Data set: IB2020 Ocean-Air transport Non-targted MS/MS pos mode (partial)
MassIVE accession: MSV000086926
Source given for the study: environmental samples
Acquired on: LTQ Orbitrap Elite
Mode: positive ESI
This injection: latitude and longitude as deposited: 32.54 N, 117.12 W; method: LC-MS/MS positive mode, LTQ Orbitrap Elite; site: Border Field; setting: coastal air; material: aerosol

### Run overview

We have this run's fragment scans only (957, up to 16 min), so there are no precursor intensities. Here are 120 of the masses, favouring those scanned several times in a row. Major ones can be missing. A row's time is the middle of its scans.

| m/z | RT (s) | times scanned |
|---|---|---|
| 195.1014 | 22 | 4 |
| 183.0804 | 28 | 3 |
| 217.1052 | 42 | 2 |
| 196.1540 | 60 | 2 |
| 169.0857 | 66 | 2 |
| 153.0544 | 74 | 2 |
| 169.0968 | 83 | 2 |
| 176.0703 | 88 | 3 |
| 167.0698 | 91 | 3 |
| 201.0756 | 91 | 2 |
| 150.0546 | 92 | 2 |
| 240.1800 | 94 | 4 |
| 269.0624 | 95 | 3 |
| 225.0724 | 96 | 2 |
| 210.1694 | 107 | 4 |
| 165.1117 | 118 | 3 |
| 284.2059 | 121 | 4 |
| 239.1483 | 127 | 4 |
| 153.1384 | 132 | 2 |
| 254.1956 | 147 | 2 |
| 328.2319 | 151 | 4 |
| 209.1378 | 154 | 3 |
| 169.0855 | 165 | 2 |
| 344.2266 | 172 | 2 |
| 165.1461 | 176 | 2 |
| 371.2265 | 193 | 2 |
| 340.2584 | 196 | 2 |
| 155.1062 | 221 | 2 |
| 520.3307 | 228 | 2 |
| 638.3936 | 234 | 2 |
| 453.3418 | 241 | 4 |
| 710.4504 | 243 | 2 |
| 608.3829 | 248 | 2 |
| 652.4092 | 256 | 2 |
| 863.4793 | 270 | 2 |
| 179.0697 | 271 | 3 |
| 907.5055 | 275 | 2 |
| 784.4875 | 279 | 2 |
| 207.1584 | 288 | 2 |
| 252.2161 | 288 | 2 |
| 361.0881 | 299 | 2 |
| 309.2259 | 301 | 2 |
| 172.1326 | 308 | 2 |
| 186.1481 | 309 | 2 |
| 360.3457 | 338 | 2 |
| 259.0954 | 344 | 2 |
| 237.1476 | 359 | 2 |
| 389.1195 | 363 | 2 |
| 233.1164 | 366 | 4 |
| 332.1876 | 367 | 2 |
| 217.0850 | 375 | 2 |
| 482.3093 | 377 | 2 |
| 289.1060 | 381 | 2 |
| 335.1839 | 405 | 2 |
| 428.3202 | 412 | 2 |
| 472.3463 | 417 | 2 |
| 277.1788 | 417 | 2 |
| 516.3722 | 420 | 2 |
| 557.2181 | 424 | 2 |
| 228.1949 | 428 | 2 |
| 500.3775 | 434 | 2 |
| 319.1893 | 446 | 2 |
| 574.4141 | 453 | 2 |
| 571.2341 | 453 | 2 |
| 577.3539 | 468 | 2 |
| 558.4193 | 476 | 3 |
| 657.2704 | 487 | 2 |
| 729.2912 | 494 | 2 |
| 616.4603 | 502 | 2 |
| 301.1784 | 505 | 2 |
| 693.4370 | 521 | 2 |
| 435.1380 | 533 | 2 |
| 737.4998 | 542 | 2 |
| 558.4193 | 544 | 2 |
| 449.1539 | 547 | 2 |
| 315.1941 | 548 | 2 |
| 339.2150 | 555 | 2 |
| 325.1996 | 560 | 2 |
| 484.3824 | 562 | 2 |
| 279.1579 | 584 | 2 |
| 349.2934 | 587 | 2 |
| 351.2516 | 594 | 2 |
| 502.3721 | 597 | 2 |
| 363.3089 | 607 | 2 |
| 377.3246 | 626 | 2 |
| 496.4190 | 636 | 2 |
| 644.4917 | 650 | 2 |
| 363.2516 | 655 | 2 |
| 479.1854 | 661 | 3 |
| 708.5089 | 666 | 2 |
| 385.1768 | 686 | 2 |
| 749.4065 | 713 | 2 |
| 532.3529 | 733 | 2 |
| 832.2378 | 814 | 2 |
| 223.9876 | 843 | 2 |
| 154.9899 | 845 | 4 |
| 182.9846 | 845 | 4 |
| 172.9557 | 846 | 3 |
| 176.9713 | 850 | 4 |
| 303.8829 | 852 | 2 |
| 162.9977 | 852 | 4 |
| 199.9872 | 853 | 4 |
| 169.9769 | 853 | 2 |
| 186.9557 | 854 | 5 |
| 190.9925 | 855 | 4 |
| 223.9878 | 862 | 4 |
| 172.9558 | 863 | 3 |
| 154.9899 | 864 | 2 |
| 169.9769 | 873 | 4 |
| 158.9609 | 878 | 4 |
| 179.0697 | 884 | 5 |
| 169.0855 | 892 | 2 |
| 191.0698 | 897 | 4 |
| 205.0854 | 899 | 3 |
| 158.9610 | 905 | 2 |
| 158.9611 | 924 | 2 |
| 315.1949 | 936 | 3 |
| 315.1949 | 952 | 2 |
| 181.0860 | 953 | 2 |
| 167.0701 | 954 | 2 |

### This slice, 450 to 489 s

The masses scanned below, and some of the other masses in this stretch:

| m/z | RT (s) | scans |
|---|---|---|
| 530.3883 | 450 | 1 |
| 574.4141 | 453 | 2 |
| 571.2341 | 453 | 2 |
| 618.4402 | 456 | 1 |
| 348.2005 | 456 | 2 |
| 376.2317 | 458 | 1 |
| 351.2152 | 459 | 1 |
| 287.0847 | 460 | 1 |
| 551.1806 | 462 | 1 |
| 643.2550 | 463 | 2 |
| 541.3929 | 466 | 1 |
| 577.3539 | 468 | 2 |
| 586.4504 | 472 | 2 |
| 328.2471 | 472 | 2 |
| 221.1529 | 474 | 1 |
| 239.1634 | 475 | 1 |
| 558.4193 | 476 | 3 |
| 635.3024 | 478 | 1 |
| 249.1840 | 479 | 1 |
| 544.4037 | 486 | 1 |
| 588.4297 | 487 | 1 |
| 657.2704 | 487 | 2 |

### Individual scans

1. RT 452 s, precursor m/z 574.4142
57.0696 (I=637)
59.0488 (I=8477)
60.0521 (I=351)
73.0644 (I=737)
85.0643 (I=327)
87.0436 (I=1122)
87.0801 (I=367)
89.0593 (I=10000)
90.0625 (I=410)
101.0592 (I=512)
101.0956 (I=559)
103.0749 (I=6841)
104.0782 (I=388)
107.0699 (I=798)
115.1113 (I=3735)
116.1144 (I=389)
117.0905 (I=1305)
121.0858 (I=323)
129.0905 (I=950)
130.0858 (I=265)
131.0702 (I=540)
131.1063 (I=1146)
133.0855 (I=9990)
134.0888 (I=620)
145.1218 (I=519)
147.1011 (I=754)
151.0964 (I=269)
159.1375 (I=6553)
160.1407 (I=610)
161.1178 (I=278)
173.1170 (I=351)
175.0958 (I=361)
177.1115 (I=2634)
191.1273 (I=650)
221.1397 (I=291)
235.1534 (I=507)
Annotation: Ion C27H60NO11+, likely [M+NH4]+ of C27H56O11; structure open. Confidence 0.95. Likely class: Organooxygen compounds.
Peak assignments: 235.1534 = C11H23O5+; 191.1273 = C9H19O4+; 177.1115 = C8H17O4+; 159.1375 = C9H19O2+; 147.1011 = C7H15O3+; 145.1218 = C8H17O2+; 133.0855 = C6H13O3+; 131.1063 = C7H15O2+; 131.0702 = C6H11O3+; 129.0905 = C7H13O2+; 117.0905 = C6H13O2+; 115.1113 = C7H15O+; 107.0699 = C4H11O3+; 103.0749 = C5H11O2+; 101.0956 = C6H13O+; 101.0592 = C5H9O2+; 89.0593 = C4H9O2+; 87.0436 = C4H7O2+; 73.0644 = C4H9O+; 59.0488 = C3H7O+; 57.0696 = C4H9+

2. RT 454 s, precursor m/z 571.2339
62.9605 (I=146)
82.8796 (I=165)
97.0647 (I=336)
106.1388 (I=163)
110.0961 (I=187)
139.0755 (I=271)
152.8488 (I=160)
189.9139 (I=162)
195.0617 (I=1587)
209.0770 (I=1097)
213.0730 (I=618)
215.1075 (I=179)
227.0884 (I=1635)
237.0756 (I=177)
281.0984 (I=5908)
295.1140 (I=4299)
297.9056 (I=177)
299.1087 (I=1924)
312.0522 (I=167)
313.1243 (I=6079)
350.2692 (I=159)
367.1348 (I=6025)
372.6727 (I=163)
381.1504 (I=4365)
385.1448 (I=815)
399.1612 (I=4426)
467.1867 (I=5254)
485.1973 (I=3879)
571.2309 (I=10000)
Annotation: Ion C25H40NaO13+, likely [M+Na]+ of C25H40O13; structure open. Confidence 0.97.
Chance of each structure for C25H40O13 [M+Na]+: COC(=O)CC(C)OC(=O)CC(C)OC(=O)CC(C)OC(=O)CC(C)OC(=O)CC(C)OC(=O)CC(C)O (in silico) 0.08; CCC(O)C(=O)OC(CC)C(=O)OC(CC)C(=O)OC(CC)C(=O)OC(CC)C(=O)OC(CC)C(=O)OC 0.05; something else 0.87
Peak assignments: 571.2309 = C25H40NaO13+ (precursor); 485.1973 = C21H34NaO11+ loss of C4H6O2; 467.1867 = C21H32NaO10+; 399.1612 = C17H28NaO9+; 385.1448 = C16H26NaO9+; 381.1504 = C17H26NaO8+; 367.1348 = C16H24NaO8+; 313.1243 = C13H22NaO7+; 299.1087 = C12H20NaO7+; 295.1140 = C13H20NaO6+; 281.0984 = C12H18NaO6+; 227.0884 = C9H16NaO5+; 213.0730 = C8H14NaO5+; 209.0770 = C9H14NaO4+; 195.0617 = C8H12NaO4+; 139.0755 = C8H11O2+; 97.0647 = C6H9O+

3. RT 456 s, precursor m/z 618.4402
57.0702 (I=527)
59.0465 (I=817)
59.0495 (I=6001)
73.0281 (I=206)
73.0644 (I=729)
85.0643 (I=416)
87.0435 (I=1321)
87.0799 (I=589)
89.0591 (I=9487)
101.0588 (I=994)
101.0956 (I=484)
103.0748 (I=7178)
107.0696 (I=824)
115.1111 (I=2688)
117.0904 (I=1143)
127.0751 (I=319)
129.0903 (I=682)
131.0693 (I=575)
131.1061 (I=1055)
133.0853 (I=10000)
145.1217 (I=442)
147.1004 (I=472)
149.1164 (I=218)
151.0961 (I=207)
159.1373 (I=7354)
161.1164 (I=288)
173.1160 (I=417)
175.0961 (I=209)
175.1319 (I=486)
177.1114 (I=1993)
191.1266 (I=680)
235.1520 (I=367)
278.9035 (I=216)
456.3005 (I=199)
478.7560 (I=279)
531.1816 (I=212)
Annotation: Ion C29H64NO12+, likely [M+NH4]+ of C29H60O12; structure open. Confidence 0.94. Likely class: Organooxygen compounds.
Peak assignments: 191.1266 = C9H19O4+; 177.1114 = C8H17O4+; 175.1319 = C9H19O3+; 173.1160 = C9H17O3+; 159.1373 = C9H19O2+; 147.1004 = C7H15O3+; 145.1217 = C8H17O2+; 133.0853 = C6H13O3+; 131.1061 = C7H15O2+; 131.0693 = C6H11O3+; 129.0903 = C7H13O2+; 117.0904 = C6H13O2+; 115.1111 = C7H15O+; 107.0696 = C4H11O3+; 103.0748 = C5H11O2+; 101.0956 = C6H13O+; 101.0588 = C5H9O2+; 89.0591 = C4H9O2+; 87.0799 = C5H11O+; 87.0435 = C4H7O2+; 85.0643 = C5H9O+; 73.0644 = C4H9O+; 59.0495 = C3H7O+; 57.0702 = C4H9+

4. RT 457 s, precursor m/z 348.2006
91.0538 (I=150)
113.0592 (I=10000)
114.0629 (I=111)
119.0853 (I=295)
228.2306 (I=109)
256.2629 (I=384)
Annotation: Tentatively Tetraethylene glycol dimethacrylate, C=C(C)C(=O)OCCOCCOCCOCCOC(=O)C(=C)C (C16H26O7, [M+NH4]+). Confidence 0.50.
Chance of each structure for C16H26O7 [M+NH4]+: Tetraethylene glycol dimethacrylate, C=C(C)C(=O)OCCOCCOCCOCCOC(=O)C(=C)C 0.50; something else 0.50
Peak assignments: 113.0592 = C6H9O2+

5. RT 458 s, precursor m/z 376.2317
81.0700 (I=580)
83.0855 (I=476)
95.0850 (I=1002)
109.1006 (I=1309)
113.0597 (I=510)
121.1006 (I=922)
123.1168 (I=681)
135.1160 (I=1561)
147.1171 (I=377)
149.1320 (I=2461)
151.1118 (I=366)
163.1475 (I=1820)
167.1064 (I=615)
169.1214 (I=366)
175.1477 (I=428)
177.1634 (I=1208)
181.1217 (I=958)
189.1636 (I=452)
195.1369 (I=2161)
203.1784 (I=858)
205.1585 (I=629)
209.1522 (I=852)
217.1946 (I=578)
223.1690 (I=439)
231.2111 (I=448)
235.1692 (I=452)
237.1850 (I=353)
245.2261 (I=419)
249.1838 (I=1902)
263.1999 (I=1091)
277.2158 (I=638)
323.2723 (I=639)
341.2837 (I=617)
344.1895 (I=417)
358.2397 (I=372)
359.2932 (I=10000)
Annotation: Ion formula probably C18H34NO7+. This ion alone may not settle the call. Confidence 0.51.
Peak assignments: 263.1999 = C17H27O2+; 249.1838 = C16H25O2+; 235.1692 = C15H23O2+; 223.1690 = C14H23O2+; 217.1946 = C16H25+; 209.1522 = C13H21O2+; 205.1585 = C14H21O+; 203.1784 = C15H23+; 195.1369 = C12H19O2+; 189.1636 = C14H21+; 181.1217 = C11H17O2+; 177.1634 = C13H21+; 175.1477 = C13H19+; 167.1064 = C10H15O2+; 163.1475 = C12H19+; 149.1320 = C11H17+; 135.1160 = C10H15+; 123.1168 = C9H15+; 121.1006 = C9H13+; 113.0597 = C6H9O2+; 109.1006 = C8H13+; 95.0850 = C7H11+; 83.0855 = C6H11+; 81.0700 = C6H9+

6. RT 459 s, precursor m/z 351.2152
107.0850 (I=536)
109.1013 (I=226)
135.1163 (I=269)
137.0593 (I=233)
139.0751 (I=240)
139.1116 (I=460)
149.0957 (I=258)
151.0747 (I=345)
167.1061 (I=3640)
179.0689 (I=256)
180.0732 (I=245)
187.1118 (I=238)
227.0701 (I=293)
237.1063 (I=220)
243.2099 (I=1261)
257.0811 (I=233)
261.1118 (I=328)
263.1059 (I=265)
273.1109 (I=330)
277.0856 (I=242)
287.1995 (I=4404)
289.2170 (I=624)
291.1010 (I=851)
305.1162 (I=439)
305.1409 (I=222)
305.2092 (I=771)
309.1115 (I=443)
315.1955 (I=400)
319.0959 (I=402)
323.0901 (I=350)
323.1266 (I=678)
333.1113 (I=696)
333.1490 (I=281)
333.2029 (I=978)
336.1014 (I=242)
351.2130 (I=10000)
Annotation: Candidate ion formulas, none certain: C20H31O5+ 0.92. The first would be C20H30O5 as [M+H]+. Assuming C20H31O5+: assigned product ions: 305.2092 C19H29O3+, 287.1995 C19H27O2+, 243.2099 C18H27+, 187.1118 C13H15O+, 179.0689 C10H11O3+, 167.1061 C10H15O2+, 151.0747 C9H11O2+, 149.0957 C10H13O+, 139.1116 C9H15O+, 139.0751 C8H11O2+, 137.0593 C8H9O2+, 135.1163 C10H15+, 109.1013 C8H13+, 107.0850 C8H11+. Precursor loses CH2O2 to 305.2092, CH2O2 + H2O to 287.1995.

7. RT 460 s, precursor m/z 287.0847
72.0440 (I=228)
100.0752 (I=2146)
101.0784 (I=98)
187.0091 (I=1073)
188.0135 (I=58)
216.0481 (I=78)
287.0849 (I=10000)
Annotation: Small ions: 100.0752 C5H10NO+, 72.0440 C3H6NO+.

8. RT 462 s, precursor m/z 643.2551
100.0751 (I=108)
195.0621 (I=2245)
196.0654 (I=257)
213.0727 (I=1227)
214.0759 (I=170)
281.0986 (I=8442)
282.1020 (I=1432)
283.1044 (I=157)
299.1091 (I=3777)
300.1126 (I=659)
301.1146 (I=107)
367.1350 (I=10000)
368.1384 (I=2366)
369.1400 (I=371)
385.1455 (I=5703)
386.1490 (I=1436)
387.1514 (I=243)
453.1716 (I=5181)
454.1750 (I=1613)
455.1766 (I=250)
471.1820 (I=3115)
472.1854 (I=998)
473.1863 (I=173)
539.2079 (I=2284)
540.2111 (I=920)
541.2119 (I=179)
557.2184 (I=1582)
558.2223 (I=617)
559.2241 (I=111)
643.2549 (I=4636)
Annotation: [M+Na]+ of C28H44O15, probably CC(O)CC(=O)OC(C)CC(=O)OC(C)CC(=O)OC(C)CC(=O)OC(C)CC(=O)OC(C)CC(=O)OC(C)CC(=O)O. Confidence 0.79.
Chance of each structure for C28H44O15 [M+Na]+: CC(O)CC(=O)OC(C)CC(=O)OC(C)CC(=O)OC(C)CC(=O)OC(C)CC(=O)OC(C)CC(=O)OC(C)CC(=O)O 0.79; something else 0.21
Peak assignments: 643.2549 = C28H44NaO15+ (precursor); 557.2184 = C24H38NaO13+ loss of C4H6O2; 539.2079 = C24H36NaO12+; 471.1820 = C20H32NaO11+; 453.1716 = C20H30NaO10+; 385.1455 = C16H26NaO9+; 367.1350 = C16H24NaO8+; 299.1091 = C12H20NaO7+; 281.0986 = C12H18NaO6+; 213.0727 = C8H14NaO5+; 195.0621 = C8H12NaO4+

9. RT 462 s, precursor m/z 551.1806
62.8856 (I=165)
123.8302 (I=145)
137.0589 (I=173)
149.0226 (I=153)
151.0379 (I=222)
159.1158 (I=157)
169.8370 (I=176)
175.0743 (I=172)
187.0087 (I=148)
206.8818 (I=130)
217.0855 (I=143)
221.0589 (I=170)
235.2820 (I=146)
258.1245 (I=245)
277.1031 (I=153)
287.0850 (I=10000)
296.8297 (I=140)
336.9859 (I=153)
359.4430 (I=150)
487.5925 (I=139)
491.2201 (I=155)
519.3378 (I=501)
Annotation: Candidate ion formulas, none certain: C30H32O8P+ 0.20.

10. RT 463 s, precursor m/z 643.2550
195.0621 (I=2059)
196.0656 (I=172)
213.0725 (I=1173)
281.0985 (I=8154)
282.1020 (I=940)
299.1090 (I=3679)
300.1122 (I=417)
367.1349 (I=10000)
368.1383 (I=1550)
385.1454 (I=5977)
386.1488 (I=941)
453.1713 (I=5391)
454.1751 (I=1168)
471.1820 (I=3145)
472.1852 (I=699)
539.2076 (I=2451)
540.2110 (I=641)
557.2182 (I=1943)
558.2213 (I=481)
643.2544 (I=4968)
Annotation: [M+Na]+ of C28H44O15, probably CC(O)CC(=O)OC(C)CC(=O)OC(C)CC(=O)OC(C)CC(=O)OC(C)CC(=O)OC(C)CC(=O)OC(C)CC(=O)O. Confidence 0.80. Likely class: Carboxylic acids and derivatives.
Chance of each structure for C28H44O15 [M+Na]+: CC(O)CC(=O)OC(C)CC(=O)OC(C)CC(=O)OC(C)CC(=O)OC(C)CC(=O)OC(C)CC(=O)OC(C)CC(=O)O 0.80; something else 0.20
Peak assignments: 643.2544 = C28H44NaO15+ (precursor); 557.2182 = C24H38NaO13+ loss of C4H6O2; 539.2076 = C24H36NaO12+; 471.1820 = C20H32NaO11+; 453.1713 = C20H30NaO10+; 385.1454 = C16H26NaO9+; 367.1349 = C16H24NaO8+; 299.1090 = C12H20NaO7+; 281.0985 = C12H18NaO6+; 213.0725 = C8H14NaO5+; 195.0621 = C8H12NaO4+

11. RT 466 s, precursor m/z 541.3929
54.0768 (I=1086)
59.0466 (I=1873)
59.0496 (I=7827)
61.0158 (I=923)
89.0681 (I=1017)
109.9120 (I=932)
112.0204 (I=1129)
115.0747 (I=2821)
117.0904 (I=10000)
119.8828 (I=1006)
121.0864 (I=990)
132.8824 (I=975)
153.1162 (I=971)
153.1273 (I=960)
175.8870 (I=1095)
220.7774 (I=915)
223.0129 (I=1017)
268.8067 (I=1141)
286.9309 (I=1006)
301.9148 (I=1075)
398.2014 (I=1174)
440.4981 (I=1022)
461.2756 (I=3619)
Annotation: Tentatively PPG (9), CC(O)COC(C)COC(C)COC(C)COC(C)COC(C)COC(C)COC(C)COC(C)CO (C27H56O10, [M+H]+). Confidence 0.52.
Chance of each structure for C27H56O10 [M+H]+: PPG (9), CC(O)COC(C)COC(C)COC(C)COC(C)COC(C)COC(C)COC(C)COC(C)CO 0.52; something else 0.48
Peak assignments: 153.1273 = C10H17O+; 121.0864 = C5H13O3+; 117.0904 = C6H13O2+; 115.0747 = C6H11O2+; 59.0496 = C3H7O+

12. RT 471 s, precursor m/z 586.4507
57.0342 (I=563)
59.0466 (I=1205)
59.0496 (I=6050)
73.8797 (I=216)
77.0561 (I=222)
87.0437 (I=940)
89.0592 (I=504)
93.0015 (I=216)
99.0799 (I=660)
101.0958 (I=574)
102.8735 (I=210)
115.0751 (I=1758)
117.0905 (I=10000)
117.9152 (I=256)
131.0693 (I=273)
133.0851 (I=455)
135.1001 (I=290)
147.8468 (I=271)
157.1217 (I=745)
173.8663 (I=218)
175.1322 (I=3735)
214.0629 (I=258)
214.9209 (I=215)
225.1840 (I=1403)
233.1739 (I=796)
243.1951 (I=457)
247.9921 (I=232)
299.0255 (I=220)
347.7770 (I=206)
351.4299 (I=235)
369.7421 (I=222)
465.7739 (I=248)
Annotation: Ion C29H64NO10+, likely [M+NH4]+ of C29H60O10; structure open. Confidence 0.73.
Chance of each structure for C29H60O10 [M+NH4]+: CCOCC(C)OCC(C)OCC(C)OCC(C)OCC(C)OCC(C)OCC(C)OCC(C)OCC(C)O 0.07; CCOC(C)COC(C)COC(C)COC(C)COC(C)COC(C)COC(C)COC(C)COC(C)CO 0.07; something else 0.86
Peak assignments: 243.1951 = C14H27O3+; 233.1739 = C12H25O4+; 225.1840 = C14H25O2+; 175.1322 = C9H19O3+; 157.1217 = C9H17O2+; 133.0851 = C6H13O3+; 117.0905 = C6H13O2+; 115.0751 = C6H11O2+; 101.0958 = C6H13O+; 99.0799 = C6H11O+; 89.0592 = C4H9O2+; 87.0437 = C4H7O2+; 59.0496 = C3H7O+; 57.0342 = C3H5O+

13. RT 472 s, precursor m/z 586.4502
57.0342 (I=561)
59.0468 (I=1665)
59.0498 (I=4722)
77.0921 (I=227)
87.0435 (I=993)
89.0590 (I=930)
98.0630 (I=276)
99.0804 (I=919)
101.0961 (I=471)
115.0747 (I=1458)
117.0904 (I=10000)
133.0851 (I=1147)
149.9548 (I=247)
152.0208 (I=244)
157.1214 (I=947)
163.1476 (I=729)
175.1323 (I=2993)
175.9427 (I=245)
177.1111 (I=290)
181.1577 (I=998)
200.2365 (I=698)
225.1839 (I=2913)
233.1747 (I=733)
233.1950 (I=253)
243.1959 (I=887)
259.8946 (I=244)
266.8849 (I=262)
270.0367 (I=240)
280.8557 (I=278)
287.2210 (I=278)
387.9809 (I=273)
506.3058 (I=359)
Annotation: Ion C29H64NO10+, likely [M+NH4]+ of C29H60O10; structure open. Confidence 0.72.
Chance of each structure for C29H60O10 [M+NH4]+: CCOCC(C)OCC(C)OCC(C)OCC(C)OCC(C)OCC(C)OCC(C)OCC(C)OCC(C)O 0.07; CCOC(C)COC(C)COC(C)COC(C)COC(C)COC(C)COC(C)COC(C)COC(C)CO 0.07; something else 0.86
Peak assignments: 225.1839 = C14H25O2+; 200.2365 = C13H30N+; 181.1577 = C12H21O+; 175.1323 = C9H19O3+; 163.1476 = C12H19+; 157.1214 = C9H17O2+; 133.0851 = C6H13O3+; 117.0904 = C6H13O2+; 115.0747 = C6H11O2+; 101.0961 = C6H13O+; 99.0804 = C6H11O+; 89.0590 = C4H9O2+; 87.0435 = C4H7O2+; 59.0498 = C3H7O+; 57.0342 = C3H5O+

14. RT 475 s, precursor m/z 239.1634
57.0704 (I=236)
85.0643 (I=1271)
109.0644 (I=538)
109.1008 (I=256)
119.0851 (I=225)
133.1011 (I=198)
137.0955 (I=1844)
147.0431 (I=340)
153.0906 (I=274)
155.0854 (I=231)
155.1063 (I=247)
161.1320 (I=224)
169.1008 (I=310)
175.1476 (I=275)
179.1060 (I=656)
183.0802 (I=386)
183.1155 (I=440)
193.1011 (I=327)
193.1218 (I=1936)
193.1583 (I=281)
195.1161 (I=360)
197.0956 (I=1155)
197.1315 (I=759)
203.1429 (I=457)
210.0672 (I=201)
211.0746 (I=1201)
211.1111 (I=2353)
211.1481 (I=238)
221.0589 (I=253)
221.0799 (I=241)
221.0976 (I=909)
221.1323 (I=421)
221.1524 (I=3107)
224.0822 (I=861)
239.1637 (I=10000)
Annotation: The ion is C14H23O3+. This ion alone may not settle the call. Confidence 0.98.
Peak assignments: 239.1637 = C14H23O3+ (precursor); 221.1524 = C14H21O2+ loss of H2O; 203.1429 = C14H19O+ loss of 2 H2O; 193.1583 = C13H21O+ loss of CH2O2; 193.1218 = C12H17O2+ loss of C2H6O; 179.1060 = C11H15O2+ loss of C3H8O; 175.1476 = C13H19+ loss of CH2O2 + H2O; 169.1008 = C13H13+; 161.1320 = C12H17+ loss of C2H6O3; 155.1063 = C9H15O2+ loss of C5H8O; 155.0854 = C12H11+; 153.0906 = C9H13O2+ loss of C5H10O; 137.0955 = C9H13O+; 133.1011 = C10H13+; 119.0851 = C9H11+; 109.1008 = C8H13+; 109.0644 = C7H9O+; 85.0643 = C5H9O+; 57.0704 = C4H9+

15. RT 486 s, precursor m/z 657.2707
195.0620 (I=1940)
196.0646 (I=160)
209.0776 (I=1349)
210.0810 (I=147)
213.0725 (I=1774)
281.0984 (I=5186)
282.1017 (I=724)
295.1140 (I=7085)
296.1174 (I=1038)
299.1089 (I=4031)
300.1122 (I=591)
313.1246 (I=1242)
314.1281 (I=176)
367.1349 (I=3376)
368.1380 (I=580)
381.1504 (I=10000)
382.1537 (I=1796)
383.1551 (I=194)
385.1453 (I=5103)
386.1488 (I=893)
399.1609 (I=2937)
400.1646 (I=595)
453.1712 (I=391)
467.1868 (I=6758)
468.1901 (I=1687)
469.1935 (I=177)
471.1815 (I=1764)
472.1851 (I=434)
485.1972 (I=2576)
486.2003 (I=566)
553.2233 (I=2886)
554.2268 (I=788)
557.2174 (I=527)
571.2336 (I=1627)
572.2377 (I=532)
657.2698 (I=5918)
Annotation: Ion C29H46NaO15+, likely [M+Na]+ of C29H46O15; structure open. Confidence 0.96. Likely class: Carboxylic acids and derivatives.
Chance of each structure for C29H46O15 [M+Na]+: COC(=O)CC(C)OC(=O)CC(C)OC(=O)CC(C)OC(=O)CC(C)OC(=O)CC(C)OC(=O)CC(C)OC(=O)CC(C)O (in silico) 0.18; something else 0.82
Peak assignments: 657.2698 = C29H46NaO15+ (precursor); 571.2336 = C25H40NaO13+ loss of C4H6O2; 557.2174 = C24H38NaO13+; 553.2233 = C25H38NaO12+; 485.1972 = C21H34NaO11+; 471.1815 = C20H32NaO11+; 467.1868 = C21H32NaO10+; 399.1609 = C17H28NaO9+; 385.1453 = C16H26NaO9+; 381.1504 = C17H26NaO8+; 367.1349 = C16H24NaO8+; 313.1246 = C13H22NaO7+; 299.1089 = C12H20NaO7+; 295.1140 = C13H20NaO6+; 281.0984 = C12H18NaO6+; 213.0725 = C8H14NaO5+; 209.0776 = C9H14NaO4+; 195.0620 = C8H12NaO4+

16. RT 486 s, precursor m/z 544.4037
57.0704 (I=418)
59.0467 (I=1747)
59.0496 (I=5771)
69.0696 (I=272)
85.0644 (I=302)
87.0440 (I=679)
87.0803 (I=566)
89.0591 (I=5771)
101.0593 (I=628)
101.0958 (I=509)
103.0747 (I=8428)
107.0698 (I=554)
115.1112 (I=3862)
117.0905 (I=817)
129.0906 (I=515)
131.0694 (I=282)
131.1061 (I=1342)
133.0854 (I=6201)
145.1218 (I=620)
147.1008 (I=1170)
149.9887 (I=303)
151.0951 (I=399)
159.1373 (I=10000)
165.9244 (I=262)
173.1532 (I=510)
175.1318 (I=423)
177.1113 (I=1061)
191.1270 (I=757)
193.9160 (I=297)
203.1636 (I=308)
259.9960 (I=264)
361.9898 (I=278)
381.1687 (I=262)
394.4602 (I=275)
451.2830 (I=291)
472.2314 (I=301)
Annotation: Ion C26H58NO10+, likely [M+NH4]+ of C26H54O10; structure open. Confidence 0.96.
Peak assignments: 191.1270 = C9H19O4+; 177.1113 = C8H17O4+; 175.1318 = C9H19O3+; 173.1532 = C10H21O2+; 159.1373 = C9H19O2+; 147.1008 = C7H15O3+; 145.1218 = C8H17O2+; 133.0854 = C6H13O3+; 131.1061 = C7H15O2+; 129.0906 = C7H13O2+; 117.0905 = C6H13O2+; 115.1112 = C7H15O+; 107.0698 = C4H11O3+; 103.0747 = C5H11O2+; 101.0958 = C6H13O+; 101.0593 = C5H9O2+; 89.0591 = C4H9O2+; 87.0803 = C5H11O+; 87.0440 = C4H7O2+; 59.0496 = C3H7O+; 57.0704 = C4H9+

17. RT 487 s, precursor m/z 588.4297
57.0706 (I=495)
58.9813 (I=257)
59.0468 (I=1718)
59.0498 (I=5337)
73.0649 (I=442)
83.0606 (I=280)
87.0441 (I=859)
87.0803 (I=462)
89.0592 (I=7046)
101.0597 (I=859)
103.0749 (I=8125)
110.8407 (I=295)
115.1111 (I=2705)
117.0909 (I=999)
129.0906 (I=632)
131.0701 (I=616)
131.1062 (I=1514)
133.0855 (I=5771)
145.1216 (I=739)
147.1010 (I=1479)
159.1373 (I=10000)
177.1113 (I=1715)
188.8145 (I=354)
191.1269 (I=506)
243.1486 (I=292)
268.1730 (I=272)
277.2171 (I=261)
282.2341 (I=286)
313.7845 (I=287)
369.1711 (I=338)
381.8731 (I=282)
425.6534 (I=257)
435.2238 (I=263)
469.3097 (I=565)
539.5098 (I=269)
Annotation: Ion C28H62NO11+, likely [M+NH4]+ of C28H58O11; structure open. Confidence 0.93. Likely class: Organooxygen compounds.
Chance of each structure for C28H58O11 [M+NH4]+: CCC(C)COCCOCCOCCOCCOCCOCCOCCOCCOCCOCCOC(C)C 0.10; CCCCOCCOCCOCCOCCOCCOCCOCCOCCOCCOCCOCCCC 0.05; something else 0.85
Peak assignments: 191.1269 = C9H19O4+; 177.1113 = C8H17O4+; 159.1373 = C9H19O2+; 147.1010 = C7H15O3+; 145.1216 = C8H17O2+; 133.0855 = C6H13O3+; 131.1062 = C7H15O2+; 131.0701 = C6H11O3+; 129.0906 = C7H13O2+; 117.0909 = C6H13O2+; 115.1111 = C7H15O+; 103.0749 = C5H11O2+; 101.0597 = C5H9O2+; 89.0592 = C4H9O2+; 87.0803 = C5H11O+; 87.0441 = C4H7O2+; 73.0649 = C4H9O+; 59.0498 = C3H7O+

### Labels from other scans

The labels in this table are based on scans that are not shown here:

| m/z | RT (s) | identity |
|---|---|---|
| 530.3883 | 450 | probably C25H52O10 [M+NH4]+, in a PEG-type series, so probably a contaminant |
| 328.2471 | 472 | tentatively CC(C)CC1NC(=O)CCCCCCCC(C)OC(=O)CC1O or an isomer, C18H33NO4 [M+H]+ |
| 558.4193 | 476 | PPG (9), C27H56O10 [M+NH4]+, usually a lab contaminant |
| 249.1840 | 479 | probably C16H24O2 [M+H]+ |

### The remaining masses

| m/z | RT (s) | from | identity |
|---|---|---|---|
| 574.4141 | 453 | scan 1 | probably C27H56O11 [M+NH4]+, in a PEG-type series, so probably a contaminant |
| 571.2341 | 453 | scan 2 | probably C25H40O13 [M+Na]+ |
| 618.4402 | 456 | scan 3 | probably C29H60O12 [M+NH4]+, in a PEG-type series, so probably a contaminant |
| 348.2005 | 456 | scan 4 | tentatively Tetraethylene glycol dimethacrylate, C16H26O7 [M+NH4]+, usually a lab contaminant |
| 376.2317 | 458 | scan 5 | tentatively C18H34NO7+ |
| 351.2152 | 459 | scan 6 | unlabelled |
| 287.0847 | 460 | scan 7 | unlabelled |
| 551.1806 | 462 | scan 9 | unlabelled |
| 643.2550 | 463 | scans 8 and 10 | likely CC(O)CC(=O)OC(C)CC(=O)OC(C)CC(=O)OC(C)CC(=O)OC(C)CC(=O)OC(C)CC(=O)OC(C)CC(=O)O, C28H44O15 [M+Na]+, usually a lab contaminant |
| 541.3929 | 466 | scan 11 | tentatively PPG (9), C27H56O10 [M+H]+, usually a lab contaminant |
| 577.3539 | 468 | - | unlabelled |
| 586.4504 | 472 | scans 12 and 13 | probably C29H60O10 [M+NH4]+ |
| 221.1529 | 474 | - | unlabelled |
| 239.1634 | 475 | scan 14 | probably C14H23O3+ |
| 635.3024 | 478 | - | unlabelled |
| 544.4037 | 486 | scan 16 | probably C26H54O10 [M+NH4]+ |
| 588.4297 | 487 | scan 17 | probably C28H58O11 [M+NH4]+ |
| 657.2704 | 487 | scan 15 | probably C29H46O15 [M+Na]+ |